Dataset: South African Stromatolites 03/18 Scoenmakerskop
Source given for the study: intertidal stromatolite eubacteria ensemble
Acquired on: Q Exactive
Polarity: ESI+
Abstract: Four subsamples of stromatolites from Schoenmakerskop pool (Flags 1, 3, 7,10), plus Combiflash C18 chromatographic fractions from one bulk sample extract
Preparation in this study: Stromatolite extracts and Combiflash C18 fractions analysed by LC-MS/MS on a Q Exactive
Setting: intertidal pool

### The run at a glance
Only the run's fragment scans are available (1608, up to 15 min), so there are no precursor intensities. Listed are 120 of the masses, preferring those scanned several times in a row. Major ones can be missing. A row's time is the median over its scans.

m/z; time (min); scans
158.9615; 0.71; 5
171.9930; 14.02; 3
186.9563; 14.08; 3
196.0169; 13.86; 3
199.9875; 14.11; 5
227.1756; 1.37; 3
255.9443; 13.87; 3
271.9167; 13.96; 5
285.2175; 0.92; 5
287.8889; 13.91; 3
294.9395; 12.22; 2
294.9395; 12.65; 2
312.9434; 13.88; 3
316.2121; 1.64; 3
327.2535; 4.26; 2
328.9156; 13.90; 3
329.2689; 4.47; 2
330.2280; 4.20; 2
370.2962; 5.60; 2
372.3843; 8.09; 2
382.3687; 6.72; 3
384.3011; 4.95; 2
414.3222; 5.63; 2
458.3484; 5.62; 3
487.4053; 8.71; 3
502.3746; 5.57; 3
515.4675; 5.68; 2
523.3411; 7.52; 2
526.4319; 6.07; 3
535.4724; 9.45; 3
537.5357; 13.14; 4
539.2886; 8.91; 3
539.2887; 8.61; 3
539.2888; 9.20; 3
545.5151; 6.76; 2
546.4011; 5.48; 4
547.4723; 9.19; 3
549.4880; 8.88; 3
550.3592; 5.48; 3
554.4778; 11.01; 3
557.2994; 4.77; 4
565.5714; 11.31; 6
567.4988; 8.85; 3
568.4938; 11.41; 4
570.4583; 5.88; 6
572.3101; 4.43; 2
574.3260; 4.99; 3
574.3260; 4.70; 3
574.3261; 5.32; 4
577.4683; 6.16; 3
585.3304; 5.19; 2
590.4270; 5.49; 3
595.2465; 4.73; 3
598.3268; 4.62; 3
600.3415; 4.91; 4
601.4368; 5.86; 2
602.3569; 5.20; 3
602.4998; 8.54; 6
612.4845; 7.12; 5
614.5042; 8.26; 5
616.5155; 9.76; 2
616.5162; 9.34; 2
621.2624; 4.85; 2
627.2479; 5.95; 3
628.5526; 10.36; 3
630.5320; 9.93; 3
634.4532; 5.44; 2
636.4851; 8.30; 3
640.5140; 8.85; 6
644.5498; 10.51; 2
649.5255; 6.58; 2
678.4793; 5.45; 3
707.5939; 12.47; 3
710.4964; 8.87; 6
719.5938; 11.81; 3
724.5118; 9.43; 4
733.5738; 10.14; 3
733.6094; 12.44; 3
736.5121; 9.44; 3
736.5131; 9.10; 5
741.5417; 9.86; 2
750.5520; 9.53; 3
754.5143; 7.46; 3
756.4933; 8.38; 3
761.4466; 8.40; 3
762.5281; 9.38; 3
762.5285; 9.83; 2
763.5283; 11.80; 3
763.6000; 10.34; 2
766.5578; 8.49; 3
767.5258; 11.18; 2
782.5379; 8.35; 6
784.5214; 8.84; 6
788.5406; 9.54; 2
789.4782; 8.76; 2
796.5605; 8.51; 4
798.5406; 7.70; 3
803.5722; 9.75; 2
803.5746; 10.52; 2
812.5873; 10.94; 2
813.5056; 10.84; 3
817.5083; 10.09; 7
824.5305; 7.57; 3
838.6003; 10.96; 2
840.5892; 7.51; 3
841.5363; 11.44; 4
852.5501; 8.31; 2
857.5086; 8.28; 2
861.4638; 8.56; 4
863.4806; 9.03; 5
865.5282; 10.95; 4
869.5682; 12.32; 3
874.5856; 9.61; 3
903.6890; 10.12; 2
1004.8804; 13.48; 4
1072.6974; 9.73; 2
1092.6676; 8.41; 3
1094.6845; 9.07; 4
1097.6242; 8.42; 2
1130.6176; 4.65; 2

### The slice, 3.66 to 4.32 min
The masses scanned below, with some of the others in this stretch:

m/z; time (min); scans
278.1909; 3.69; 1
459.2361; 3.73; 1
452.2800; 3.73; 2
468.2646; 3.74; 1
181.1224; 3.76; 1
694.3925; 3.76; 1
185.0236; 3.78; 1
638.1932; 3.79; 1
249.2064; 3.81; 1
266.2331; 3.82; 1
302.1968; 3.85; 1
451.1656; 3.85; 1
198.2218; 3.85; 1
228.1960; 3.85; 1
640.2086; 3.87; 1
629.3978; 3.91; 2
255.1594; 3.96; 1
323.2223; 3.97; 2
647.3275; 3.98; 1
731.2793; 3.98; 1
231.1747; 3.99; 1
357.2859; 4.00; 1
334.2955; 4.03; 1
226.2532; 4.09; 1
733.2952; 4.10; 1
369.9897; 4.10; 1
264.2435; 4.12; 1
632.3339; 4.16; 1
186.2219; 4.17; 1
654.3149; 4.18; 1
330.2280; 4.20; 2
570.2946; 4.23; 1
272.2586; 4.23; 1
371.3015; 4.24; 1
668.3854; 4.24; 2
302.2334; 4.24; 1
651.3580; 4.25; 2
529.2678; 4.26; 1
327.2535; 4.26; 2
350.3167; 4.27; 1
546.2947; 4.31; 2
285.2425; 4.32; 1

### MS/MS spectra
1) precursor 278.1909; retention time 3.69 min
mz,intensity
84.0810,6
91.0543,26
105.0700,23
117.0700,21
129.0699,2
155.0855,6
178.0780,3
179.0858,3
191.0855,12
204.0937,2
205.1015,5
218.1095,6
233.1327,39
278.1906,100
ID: Amitriptyline, C20H23N, [M+H]+, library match (level 2). SMILES CN(C)CCC=C1c2ccccc2CCc2ccccc21.
Peak assignments:
  m/z 84.0810 C5H10N+ loss of C15H14
  m/z 91.0543 C7H7+ benzyl/tropylium
  m/z 105.0700 C8H9+ loss of C12H15N
  m/z 117.0700 C9H9+ loss of C11H15N
  m/z 129.0699 C10H9+ loss of C10H15N
  m/z 155.0855 C12H11+ loss of C8H13N
  m/z 179.0858 C14H11+ loss of C6H13N
  m/z 191.0855 C15H11+ loss of C5H13N
  m/z 205.1015 C16H13+ from *C=C1c2ccccc2CCc2ccccc21
  m/z 218.1095 C17H14+•
  m/z 233.1327 C18H17+ loss of C2H7N
  m/z 278.1906 precursor

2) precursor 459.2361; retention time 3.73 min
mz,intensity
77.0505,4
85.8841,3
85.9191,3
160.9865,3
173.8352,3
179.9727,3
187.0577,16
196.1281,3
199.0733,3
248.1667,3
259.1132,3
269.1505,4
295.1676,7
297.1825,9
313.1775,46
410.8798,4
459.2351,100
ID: C24H36NaO7+; most likely C24H36O7 as [M+Na]+. No structure assigned.
Peak assignments:
  m/z 187.0577 C6H12NaO5+
  m/z 199.0733 C11H12NaO2+
  m/z 269.1505 C16H22NaO2+ loss of C8H14O5
  m/z 295.1676 C18H24NaO2+ loss of C6H12O5
  m/z 297.1825 C18H26NaO2+ loss of C6H10O5
  m/z 313.1775 C18H26NaO3+ loss of C6H10O4
  m/z 459.2351 precursor

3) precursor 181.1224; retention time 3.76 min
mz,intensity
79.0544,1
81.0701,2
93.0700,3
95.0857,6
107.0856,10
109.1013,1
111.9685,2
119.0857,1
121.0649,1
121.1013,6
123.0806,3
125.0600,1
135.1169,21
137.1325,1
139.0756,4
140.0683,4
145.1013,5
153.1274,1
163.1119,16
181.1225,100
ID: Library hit: Dihydroactinidiolide; C11H16O2; [M+H]+; CC1(C)CCCC2(C)OC(=O)C=C12. Belongs to Benzofurans.
Peak assignments:
  m/z 79.0544 C6H7+ loss of C5H10O2
  m/z 81.0701 C6H9+ loss of C5H8O2
  m/z 93.0700 C7H9+ loss of C4H8O2
  m/z 95.0857 C7H11+ loss of C4H6O2
  m/z 107.0856 C8H11+ loss of C3H6O2
  m/z 109.1013 C8H13+ loss of C3H4O2
  m/z 119.0857 C9H11+ loss of C2H6O2
  m/z 121.0649 C8H9O+ loss of C3H8O
  m/z 121.1013 C9H13+ loss of C2H4O2
  m/z 123.0806 C8H11O+ loss of C3H6O
  m/z 125.0600 C7H9O2+ loss of C4H8
  m/z 135.1169 C10H15+ loss of CH2O2
  m/z 137.1325 C10H17+ loss of CO2
  m/z 139.0756 C8H11O2+ loss of C3H6
  m/z 145.1013 C11H13+ loss of 2 H2O
  m/z 153.1274 C10H17O+ loss of CO
  m/z 163.1119 C11H15O+ loss of H2O
  m/z 181.1225 precursor

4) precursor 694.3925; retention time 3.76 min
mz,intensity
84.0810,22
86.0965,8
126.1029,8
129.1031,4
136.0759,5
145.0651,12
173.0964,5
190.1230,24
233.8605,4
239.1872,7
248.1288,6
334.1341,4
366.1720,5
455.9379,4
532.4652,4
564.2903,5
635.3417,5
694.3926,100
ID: Fragments with one fitting formula: 136.0759 C8H10NO+, 129.1031 C6H13N2O+, 126.1029 C6H12N3+, 86.0965 C5H12N+, 84.0810 C5H10N+. Often a marker: 136.0759 (tyrosine immonium), 86.0965 (leucine or isoleucine immonium), 84.0810 (lysine or pipecolate immonium); isomers are possible. No formula scored well. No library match.

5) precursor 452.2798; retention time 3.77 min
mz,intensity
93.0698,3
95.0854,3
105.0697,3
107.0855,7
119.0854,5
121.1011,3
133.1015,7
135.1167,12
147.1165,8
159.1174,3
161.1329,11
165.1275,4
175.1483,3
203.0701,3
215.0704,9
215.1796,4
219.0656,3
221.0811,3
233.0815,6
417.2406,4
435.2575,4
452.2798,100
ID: The ion is C28H38NO4+.
Peak assignments:
  m/z 93.0698 C7H9+
  m/z 95.0854 C7H11+
  m/z 105.0697 C8H9+
  m/z 107.0855 C8H11+
  m/z 119.0854 C9H11+
  m/z 121.1011 C9H13+
  m/z 133.1015 C10H13+
  m/z 135.1167 C10H15+
  m/z 147.1165 C11H15+
  m/z 159.1174 C12H15+
  m/z 161.1329 C12H17+
  m/z 165.1275 C11H17O+
  m/z 175.1483 C13H19+
  m/z 203.0701 C12H11O3+
  m/z 215.0704 C13H11O3+
  m/z 215.1796 C16H23+
  m/z 219.0656 C12H11O4+
  m/z 221.0811 C12H13O4+
  m/z 233.0815 C13H13O4+
  m/z 452.2798 precursor

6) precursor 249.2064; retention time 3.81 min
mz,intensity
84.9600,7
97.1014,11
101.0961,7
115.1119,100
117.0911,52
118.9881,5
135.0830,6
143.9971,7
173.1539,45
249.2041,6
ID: C13H29O4+; most likely C13H28O4 as [M+H]+. No structure assigned. Class: Organooxygen compounds.
Peak assignments:
  m/z 97.1014 C7H13+
  m/z 101.0961 C6H13O+ loss of C7H16O3
  m/z 115.1119 C7H15O+ loss of C6H14O3
  m/z 117.0911 C6H13O2+ loss of C7H16O2
  m/z 173.1539 C10H21O2+ loss of C3H8O2
  m/z 249.2041 precursor

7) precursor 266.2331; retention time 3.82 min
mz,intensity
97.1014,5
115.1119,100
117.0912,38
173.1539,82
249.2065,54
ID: Appears at about the same time as scan 6, and the two masses fit one molecule, C13H28O4, as [M+H]+ there and [M+NH4]+ here. [M+NH4]+ of C13H28O4; best candidate, uncertain: Tri(propylene glycol) butyl ether, CCCCOCC(C)OCC(C)OCC(C)O.
Ranked candidates for C13H28O4 [M+NH4]+:
  Tri(propylene glycol) butyl ether, CCCCOCC(C)OCC(C)OCC(C)O: 58%
  3-[3-(3-butoxypropoxy)propoxy]propan-1-ol, CCCCOCCCOCCCOCCCO: 8%
  not listed: 34%
Peak assignments:
  m/z 97.1014 C7H13+
  m/z 115.1119 C7H15O+
  m/z 117.0912 C6H13O2+
  m/z 173.1539 C10H21O2+
  m/z 249.2065 C13H29O4+ loss of NH3

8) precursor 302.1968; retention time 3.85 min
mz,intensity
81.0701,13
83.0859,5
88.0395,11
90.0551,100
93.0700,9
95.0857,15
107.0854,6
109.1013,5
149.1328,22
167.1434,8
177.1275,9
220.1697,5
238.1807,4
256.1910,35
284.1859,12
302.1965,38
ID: C15H28NO5+; most likely C15H27NO5 as [M+H]+. No structure assigned.
Peak assignments:
  m/z 81.0701 C6H9+
  m/z 83.0859 C6H11+
  m/z 88.0395 C3H6NO2+
  m/z 90.0551 C3H8NO2+
  m/z 93.0700 C7H9+
  m/z 95.0857 C7H11+
  m/z 107.0854 C8H11+ loss of C7H17NO5
  m/z 109.1013 C8H13+ loss of C7H15NO5
  m/z 149.1328 C11H17+ loss of C4H11NO5
  m/z 167.1434 C11H19O+ loss of C4H9NO4
  m/z 177.1275 C12H17O+
  m/z 220.1697 C14H22NO+
  m/z 238.1807 C14H24NO2+ loss of CH2O2 + H2O
  m/z 256.1910 C14H26NO3+ loss of CH2O2
  m/z 284.1859 C15H26NO4+ loss of H2O
  m/z 302.1965 precursor

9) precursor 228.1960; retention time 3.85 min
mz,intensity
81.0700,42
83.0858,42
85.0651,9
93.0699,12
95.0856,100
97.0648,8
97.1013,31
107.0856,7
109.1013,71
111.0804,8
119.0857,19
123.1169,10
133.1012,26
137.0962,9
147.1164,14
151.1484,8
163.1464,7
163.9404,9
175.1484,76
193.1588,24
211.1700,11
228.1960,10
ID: The ion is C13H26NO2+.
Peak assignments:
  m/z 81.0700 C6H9+ loss of C7H17NO2
  m/z 83.0858 C6H11+ loss of C7H15NO2
  m/z 85.0651 C5H9O+ loss of C8H17NO
  m/z 93.0699 C7H9+
  m/z 95.0856 C7H11+ loss of C6H15NO2
  m/z 97.0648 C6H9O+ loss of C7H17NO
  m/z 97.1013 C7H13+ loss of C6H13NO2
  m/z 107.0856 C8H11+
  m/z 109.1013 C8H13+ loss of C5H13NO2
  m/z 111.0804 C7H11O+ loss of C6H15NO
  m/z 119.0857 C9H11+
  m/z 123.1169 C9H15+ loss of C4H11NO2
  m/z 133.1012 C10H13+
  m/z 147.1164 C11H15+
  m/z 151.1484 C11H19+ loss of C2H7NO2
  m/z 175.1484 C13H19+ loss of 2 H2O + NH3
  m/z 193.1588 C13H21O+ loss of H2O + NH3
  m/z 211.1700 C13H23O2+ loss of NH3
  m/z 228.1960 precursor

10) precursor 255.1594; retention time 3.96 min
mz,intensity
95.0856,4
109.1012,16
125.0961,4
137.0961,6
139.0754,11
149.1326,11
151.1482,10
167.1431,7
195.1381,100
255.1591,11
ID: The ion is C14H23O4+.
Peak assignments:
  m/z 95.0856 C7H11+ loss of C7H12O4
  m/z 109.1012 C8H13+ loss of C6H10O4
  m/z 125.0961 C8H13O+ loss of C6H10O3
  m/z 137.0961 C9H13O+ loss of C5H10O3
  m/z 139.0754 C8H11O2+ loss of C6H12O2
  m/z 149.1326 C11H17+ loss of C3H6O4
  m/z 151.1482 C11H19+ loss of C3H4O4
  m/z 167.1431 C11H19O+ loss of C3H4O3
  m/z 195.1381 C12H19O2+ loss of C2H4O2
  m/z 255.1591 precursor

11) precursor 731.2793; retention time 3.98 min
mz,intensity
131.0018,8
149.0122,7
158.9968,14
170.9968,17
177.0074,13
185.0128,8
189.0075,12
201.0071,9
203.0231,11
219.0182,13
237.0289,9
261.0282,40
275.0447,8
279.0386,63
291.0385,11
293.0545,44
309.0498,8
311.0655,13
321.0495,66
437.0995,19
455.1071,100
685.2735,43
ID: Precursor loses CH2O2 to 685.2735. Candidate ion formulas, none certain: C30H53O16P2+ 0.09. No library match.

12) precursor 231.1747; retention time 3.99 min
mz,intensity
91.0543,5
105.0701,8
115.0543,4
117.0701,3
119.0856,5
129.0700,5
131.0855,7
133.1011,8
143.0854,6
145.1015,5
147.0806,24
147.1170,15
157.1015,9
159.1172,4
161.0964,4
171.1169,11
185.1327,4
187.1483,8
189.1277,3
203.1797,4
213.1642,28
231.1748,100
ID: The ion is C16H23O+.
Peak assignments:
  m/z 91.0543 C7H7+ loss of C9H16O
  m/z 105.0701 C8H9+ loss of C8H14O
  m/z 115.0543 C9H7+ loss of C7H16O
  m/z 117.0701 C9H9+ loss of C7H14O
  m/z 119.0856 C9H11+ loss of C7H12O
  m/z 129.0700 C10H9+ loss of C6H14O
  m/z 131.0855 C10H11+ loss of C6H12O
  m/z 133.1011 C10H13+ loss of C6H10O
  m/z 143.0854 C11H11+ loss of C5H12O
  m/z 145.1015 C11H13+ loss of C5H10O
  m/z 147.0806 C10H11O+ loss of C6H12
  m/z 147.1170 C11H15+ loss of C5H8O
  m/z 157.1015 C12H13+ loss of C4H10O
  m/z 159.1172 C12H15+ loss of C4H8O
  m/z 161.0964 C11H13O+ loss of C5H10
  m/z 171.1169 C13H15+ loss of C3H8O
  m/z 185.1327 C14H17+ loss of C2H6O
  m/z 187.1483 C14H19+ loss of C2H4O
  m/z 189.1277 C13H17O+ loss of C3H6
  m/z 203.1797 C15H23+ loss of CO
  m/z 213.1642 C16H21+ loss of H2O
  m/z 231.1748 precursor

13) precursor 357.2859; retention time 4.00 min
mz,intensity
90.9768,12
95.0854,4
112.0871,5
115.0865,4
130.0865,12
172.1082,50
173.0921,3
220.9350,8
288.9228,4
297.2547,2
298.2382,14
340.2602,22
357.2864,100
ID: Tentatively CCCCCCCCCCC(=O)NC(CCCN=C(N)N)C(=O)OC or a related isomer (C18H36N4O3, [M+H]+).
Peak assignments:
  m/z 95.0854 C7H11+
  m/z 112.0871 C5H10N3+
  m/z 115.0865 C5H11N2O+
  m/z 130.0865 C6H12NO2+
  m/z 172.1082 C7H14N3O2+ loss of C11H23NO
  m/z 173.0921 C7H13N2O3+ loss of C11H24N2
  m/z 297.2547 C17H33N2O2+ loss of CH4N2O
  m/z 298.2382 C17H32NO3+ loss of CH5N3
  m/z 340.2602 C18H34N3O3+ loss of NH3
  m/z 357.2864 precursor

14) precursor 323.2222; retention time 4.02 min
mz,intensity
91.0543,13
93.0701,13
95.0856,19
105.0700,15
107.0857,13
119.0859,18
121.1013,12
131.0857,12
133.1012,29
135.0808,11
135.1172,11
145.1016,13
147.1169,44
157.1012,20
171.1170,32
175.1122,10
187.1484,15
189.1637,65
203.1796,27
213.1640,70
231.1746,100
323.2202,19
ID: The ion is C19H31O4+.
Peak assignments:
  m/z 91.0543 C7H7+
  m/z 93.0701 C7H9+
  m/z 95.0856 C7H11+
  m/z 105.0700 C8H9+
  m/z 107.0857 C8H11+
  m/z 119.0859 C9H11+
  m/z 121.1013 C9H13+
  m/z 131.0857 C10H11+ loss of C9H20O4
  m/z 133.1012 C10H13+ loss of C9H18O4
  m/z 135.0808 C9H11O+ loss of C10H20O3
  m/z 135.1172 C10H15+ loss of C9H16O4
  m/z 145.1016 C11H13+ loss of C8H18O4
  m/z 147.1169 C11H15+ loss of C8H16O4
  m/z 157.1012 C12H13+
  m/z 171.1170 C13H15+
  m/z 175.1122 C12H15O+ loss of C7H16O3
  m/z 187.1484 C14H19+ loss of C5H12O4
  m/z 189.1637 C14H21+ loss of C5H10O4
  m/z 203.1796 C15H23+ loss of C4H8O4
  m/z 213.1640 C16H21+
  m/z 231.1746 C16H23O+ loss of C3H8O3
  m/z 323.2202 precursor

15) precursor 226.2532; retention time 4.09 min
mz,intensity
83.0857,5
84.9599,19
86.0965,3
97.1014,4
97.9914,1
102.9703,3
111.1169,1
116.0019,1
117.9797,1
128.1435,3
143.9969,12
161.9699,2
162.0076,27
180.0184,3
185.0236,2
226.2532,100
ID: Best ion formula, uncertain: C15H32N+.

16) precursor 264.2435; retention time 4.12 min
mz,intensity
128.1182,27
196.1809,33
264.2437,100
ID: C16H30N3+; most likely C16H29N3 as [M+H]+. No structure assigned.
Ranked candidates for C16H29N3 [M+H]+:
  1,2,3-tris(3-methylbut-2-enyl)guanidine, CC(C)=CCN=C(NCC=C(C)C)NCC=C(C)C: 21%
  CC(C)=CCNC(=N)N(CC=C(C)C)CC=C(C)C (in silico): 13%
  not listed: 66%
Peak assignments:
  m/z 128.1182 C6H14N3+ loss of C10H16
  m/z 196.1809 C11H22N3+ loss of C5H8
  m/z 264.2437 precursor

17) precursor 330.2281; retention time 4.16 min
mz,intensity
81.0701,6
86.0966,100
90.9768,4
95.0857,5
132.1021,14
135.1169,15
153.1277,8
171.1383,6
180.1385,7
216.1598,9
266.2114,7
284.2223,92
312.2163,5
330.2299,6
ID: Best ion formula, uncertain: C17H32NO5+. This scan alone may not settle the call.
Peak assignments:
  m/z 81.0701 C6H9+
  m/z 95.0857 C7H11+
  m/z 135.1169 C10H15+ loss of C7H17NO5
  m/z 153.1277 C10H17O+ loss of C7H15NO4
  m/z 171.1383 C10H19O2+ loss of C7H13NO3
  m/z 180.1385 C11H18NO+ loss of C6H14O4
  m/z 216.1598 C11H22NO3+ loss of C6H10O2
  m/z 266.2114 C16H28NO2+ loss of CH2O2 + H2O
  m/z 284.2223 C16H30NO3+ loss of CH2O2
  m/z 312.2163 C17H30NO4+ loss of H2O
  m/z 330.2299 precursor

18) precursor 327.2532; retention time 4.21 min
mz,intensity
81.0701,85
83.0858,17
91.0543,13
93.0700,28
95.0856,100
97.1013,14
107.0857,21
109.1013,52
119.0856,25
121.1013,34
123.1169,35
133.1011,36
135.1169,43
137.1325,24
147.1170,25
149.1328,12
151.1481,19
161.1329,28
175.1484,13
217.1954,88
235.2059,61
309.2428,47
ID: The ion is C19H35O4+.
Peak assignments:
  m/z 81.0701 C6H9+
  m/z 83.0858 C6H11+
  m/z 91.0543 C7H7+
  m/z 93.0700 C7H9+
  m/z 95.0856 C7H11+
  m/z 97.1013 C7H13+
  m/z 107.0857 C8H11+
  m/z 109.1013 C8H13+
  m/z 119.0856 C9H11+
  m/z 121.1013 C9H13+
  m/z 123.1169 C9H15+
  m/z 133.1011 C10H13+
  m/z 135.1169 C10H15+ loss of C9H20O4
  m/z 137.1325 C10H17+ loss of C9H18O4
  m/z 147.1170 C11H15+
  m/z 149.1328 C11H17+ loss of C8H18O4
  m/z 151.1481 C11H19+ loss of C8H16O4
  m/z 161.1329 C12H17+
  m/z 175.1484 C13H19+
  m/z 217.1954 C16H25+
  m/z 235.2059 C16H27O+ loss of C3H8O3
  m/z 309.2428 C19H33O3+ loss of H2O

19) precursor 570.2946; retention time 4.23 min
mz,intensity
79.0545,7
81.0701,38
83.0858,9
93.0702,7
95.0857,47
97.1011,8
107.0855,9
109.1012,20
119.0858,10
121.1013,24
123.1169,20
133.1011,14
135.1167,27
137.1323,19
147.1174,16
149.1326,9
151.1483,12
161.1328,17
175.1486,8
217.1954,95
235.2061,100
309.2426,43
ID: C25H48NO11S+; most likely C25H44O11S as [M+NH4]+. No structure assigned.
Peak assignments:
  m/z 79.0545 C6H7+
  m/z 81.0701 C6H9+
  m/z 83.0858 C6H11+
  m/z 93.0702 C7H9+
  m/z 95.0857 C7H11+
  m/z 97.1011 C7H13+
  m/z 107.0855 C8H11+
  m/z 109.1012 C8H13+
  m/z 119.0858 C9H11+
  m/z 121.1013 C9H13+
  m/z 123.1169 C9H15+
  m/z 133.1011 C10H13+
  m/z 135.1167 C10H15+
  m/z 137.1323 C10H17+
  m/z 147.1174 C11H15+
  m/z 149.1326 C11H17+
  m/z 151.1483 C11H19+
  m/z 161.1328 C12H17+
  m/z 175.1486 C13H19+
  m/z 217.1954 C16H25+
  m/z 235.2061 C16H27O+
  m/z 309.2426 C19H33O3+

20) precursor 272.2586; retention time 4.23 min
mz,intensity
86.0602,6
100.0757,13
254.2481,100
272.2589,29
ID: C16H34NO2+; most likely C16H33NO2 as [M+H]+. No structure assigned.
Ranked candidates for C16H33NO2 [M+H]+:
  CCCCCCCCCCCCN1CCOC(O)C1 (in silico): 11%
  not listed: 89%
Peak assignments:
  m/z 86.0602 C4H8NO+ loss of C12H26O
  m/z 100.0757 C5H10NO+ loss of C11H24O
  m/z 254.2481 C16H32NO+ loss of H2O
  m/z 272.2589 precursor

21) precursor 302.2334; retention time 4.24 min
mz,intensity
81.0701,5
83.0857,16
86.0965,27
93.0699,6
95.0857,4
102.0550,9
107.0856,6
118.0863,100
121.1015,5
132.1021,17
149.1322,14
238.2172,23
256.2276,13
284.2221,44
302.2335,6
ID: Level 3: related to the [M+H]+ ion of 3-hydroxydecanoyl valine, CCCCCCCC(O)CC(=O)NC(C(=O)O)C(C)C, with +CH2 (+14.0157 Da). 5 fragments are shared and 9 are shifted. Likely C16H31NO4, observed as [M+H]+. Reads as one more CH2 (methylated form or homolog). The link is tentative.
Peak assignments:
  m/z 81.0701 C6H9+
  m/z 83.0857 C6H11+
  m/z 86.0965 C5H12N+
  m/z 93.0699 C7H9+
  m/z 95.0857 C7H11+
  m/z 107.0856 C8H11+
  m/z 118.0863 C5H12NO2+ loss of C11H20O2
  m/z 121.1015 C9H13+
  m/z 132.1021 C6H14NO2+ loss of C10H18O2
  m/z 149.1322 C11H17+
  m/z 238.2172 C15H28NO+ loss of CH2O2 + H2O
  m/z 256.2276 C15H30NO2+ loss of CH2O2
  m/z 284.2221 C16H30NO3+ loss of H2O
  m/z 302.2335 precursor

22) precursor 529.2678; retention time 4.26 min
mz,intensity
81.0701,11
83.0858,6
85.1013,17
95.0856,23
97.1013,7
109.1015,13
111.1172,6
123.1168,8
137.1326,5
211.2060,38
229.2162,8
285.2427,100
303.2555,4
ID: Probably SQMG 14:0, C23H44O11S, as [M+H]+.
Peak assignments:
  m/z 81.0701 C6H9+
  m/z 83.0858 C6H11+
  m/z 85.1013 C6H13+
  m/z 95.0856 C7H11+
  m/z 97.1013 C7H13+
  m/z 109.1015 C8H13+
  m/z 111.1172 C8H15+
  m/z 123.1168 C9H15+
  m/z 137.1326 C10H17+
  m/z 211.2060 C14H27O+
  m/z 229.2162 C14H29O2+
  m/z 285.2427 C17H33O3+

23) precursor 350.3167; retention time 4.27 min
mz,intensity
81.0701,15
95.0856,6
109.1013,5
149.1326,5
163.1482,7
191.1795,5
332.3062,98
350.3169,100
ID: C21H40N3O+; most likely C21H39N3O as [M+H]+. No structure assigned. Class: Prenol lipids.
Peak assignments:
  m/z 81.0701 C6H9+
  m/z 95.0856 C7H11+
  m/z 109.1013 C8H13+
  m/z 149.1326 C11H17+
  m/z 163.1482 C12H19+ loss of C9H21N3O
  m/z 191.1795 C14H23+ loss of C7H17N3O
  m/z 332.3062 C21H38N3+ loss of H2O
  m/z 350.3169 precursor

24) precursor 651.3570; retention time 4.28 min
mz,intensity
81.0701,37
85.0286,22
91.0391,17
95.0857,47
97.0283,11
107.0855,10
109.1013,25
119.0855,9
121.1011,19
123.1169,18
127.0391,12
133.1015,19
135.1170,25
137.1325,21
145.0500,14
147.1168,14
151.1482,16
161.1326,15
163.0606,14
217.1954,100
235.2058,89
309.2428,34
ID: Best ion formula, uncertain: C31H55O14+.
Peak assignments:
  m/z 81.0701 C6H9+
  m/z 85.0286 C4H5O2+
  m/z 91.0391 C3H7O3+
  m/z 95.0857 C7H11+
  m/z 97.0283 C5H5O2+
  m/z 107.0855 C8H11+
  m/z 109.1013 C8H13+
  m/z 119.0855 C9H11+
  m/z 121.1011 C9H13+
  m/z 123.1169 C9H15+
  m/z 127.0391 C6H7O3+
  m/z 133.1015 C10H13+
  m/z 135.1170 C10H15+
  m/z 137.1325 C10H17+
  m/z 145.0500 C6H9O4+
  m/z 147.1168 C11H15+
  m/z 151.1482 C11H19+
  m/z 161.1326 C12H17+
  m/z 163.0606 C6H11O5+
  m/z 217.1954 C16H25+
  m/z 235.2058 C16H27O+
  m/z 309.2428 C19H33O3+

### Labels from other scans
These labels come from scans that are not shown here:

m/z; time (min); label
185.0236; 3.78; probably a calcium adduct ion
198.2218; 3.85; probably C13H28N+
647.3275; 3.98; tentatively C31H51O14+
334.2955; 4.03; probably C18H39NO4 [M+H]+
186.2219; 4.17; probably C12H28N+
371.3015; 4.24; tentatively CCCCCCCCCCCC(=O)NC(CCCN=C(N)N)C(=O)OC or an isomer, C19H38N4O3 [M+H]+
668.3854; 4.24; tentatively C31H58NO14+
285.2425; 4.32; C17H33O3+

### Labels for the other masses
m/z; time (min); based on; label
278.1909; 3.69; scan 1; putatively Amitriptyline, C20H23N [M+H]+
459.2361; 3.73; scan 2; probably C24H36O7 [M+Na]+
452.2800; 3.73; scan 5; C28H38NO4+
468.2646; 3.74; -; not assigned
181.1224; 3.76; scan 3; putatively Dihydroactinidiolide, C11H16O2 [M+H]+
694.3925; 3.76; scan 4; not assigned
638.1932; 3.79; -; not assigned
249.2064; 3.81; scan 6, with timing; probably [M+H]+ of the molecule that gives 266.2331 (tentatively Tri(propylene glycol) butyl ether), usually a lab contaminant
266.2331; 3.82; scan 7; tentatively Tri(propylene glycol) butyl ether, C13H28O4 [M+NH4]+, usually a lab contaminant
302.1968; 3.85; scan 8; probably C15H27NO5 [M+H]+
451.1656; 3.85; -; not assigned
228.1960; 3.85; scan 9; C13H26NO2+
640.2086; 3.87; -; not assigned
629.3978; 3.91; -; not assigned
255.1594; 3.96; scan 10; C14H23O4+
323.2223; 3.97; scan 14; C19H31O4+
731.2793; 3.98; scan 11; not assigned
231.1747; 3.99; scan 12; C16H23O+
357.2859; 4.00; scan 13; tentatively CCCCCCCCCCC(=O)NC(CCCN=C(N)N)C(=O)OC or an isomer, C18H36N4O3 [M+H]+
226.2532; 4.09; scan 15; tentatively C15H32N+
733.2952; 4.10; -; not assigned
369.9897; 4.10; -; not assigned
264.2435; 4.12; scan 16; probably C16H29N3 [M+H]+
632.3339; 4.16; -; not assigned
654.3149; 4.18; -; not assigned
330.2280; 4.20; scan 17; tentatively C17H32NO5+
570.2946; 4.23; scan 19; probably C25H44O11S [M+NH4]+
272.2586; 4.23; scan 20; probably C16H33NO2 [M+H]+
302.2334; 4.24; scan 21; probably C16H31NO4 [M+H]+
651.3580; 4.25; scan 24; tentatively C31H55O14+
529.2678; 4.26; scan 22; likely SQMG 14:0, C23H44O11S [M+H]+
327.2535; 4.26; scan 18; C19H35O4+
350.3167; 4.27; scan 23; probably C21H39N3O [M+H]+
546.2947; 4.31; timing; probably [M+NH4]+ of the molecule that gives 529.2678 (likely SQMG 14:0)

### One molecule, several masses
- At 3.82 min, 2 masses probably come from one molecule, tentatively Tri(propylene glycol) butyl ether (C13H28O4), usually a lab contaminant: 266.2331 [M+NH4]+ and 249.2064 [M+H]+.
- At 4.26 min, 2 masses probably come from one molecule, likely SQMG 14:0 (C23H44O11S): 529.2678 [M+H]+ and 546.2947 [M+NH4]+.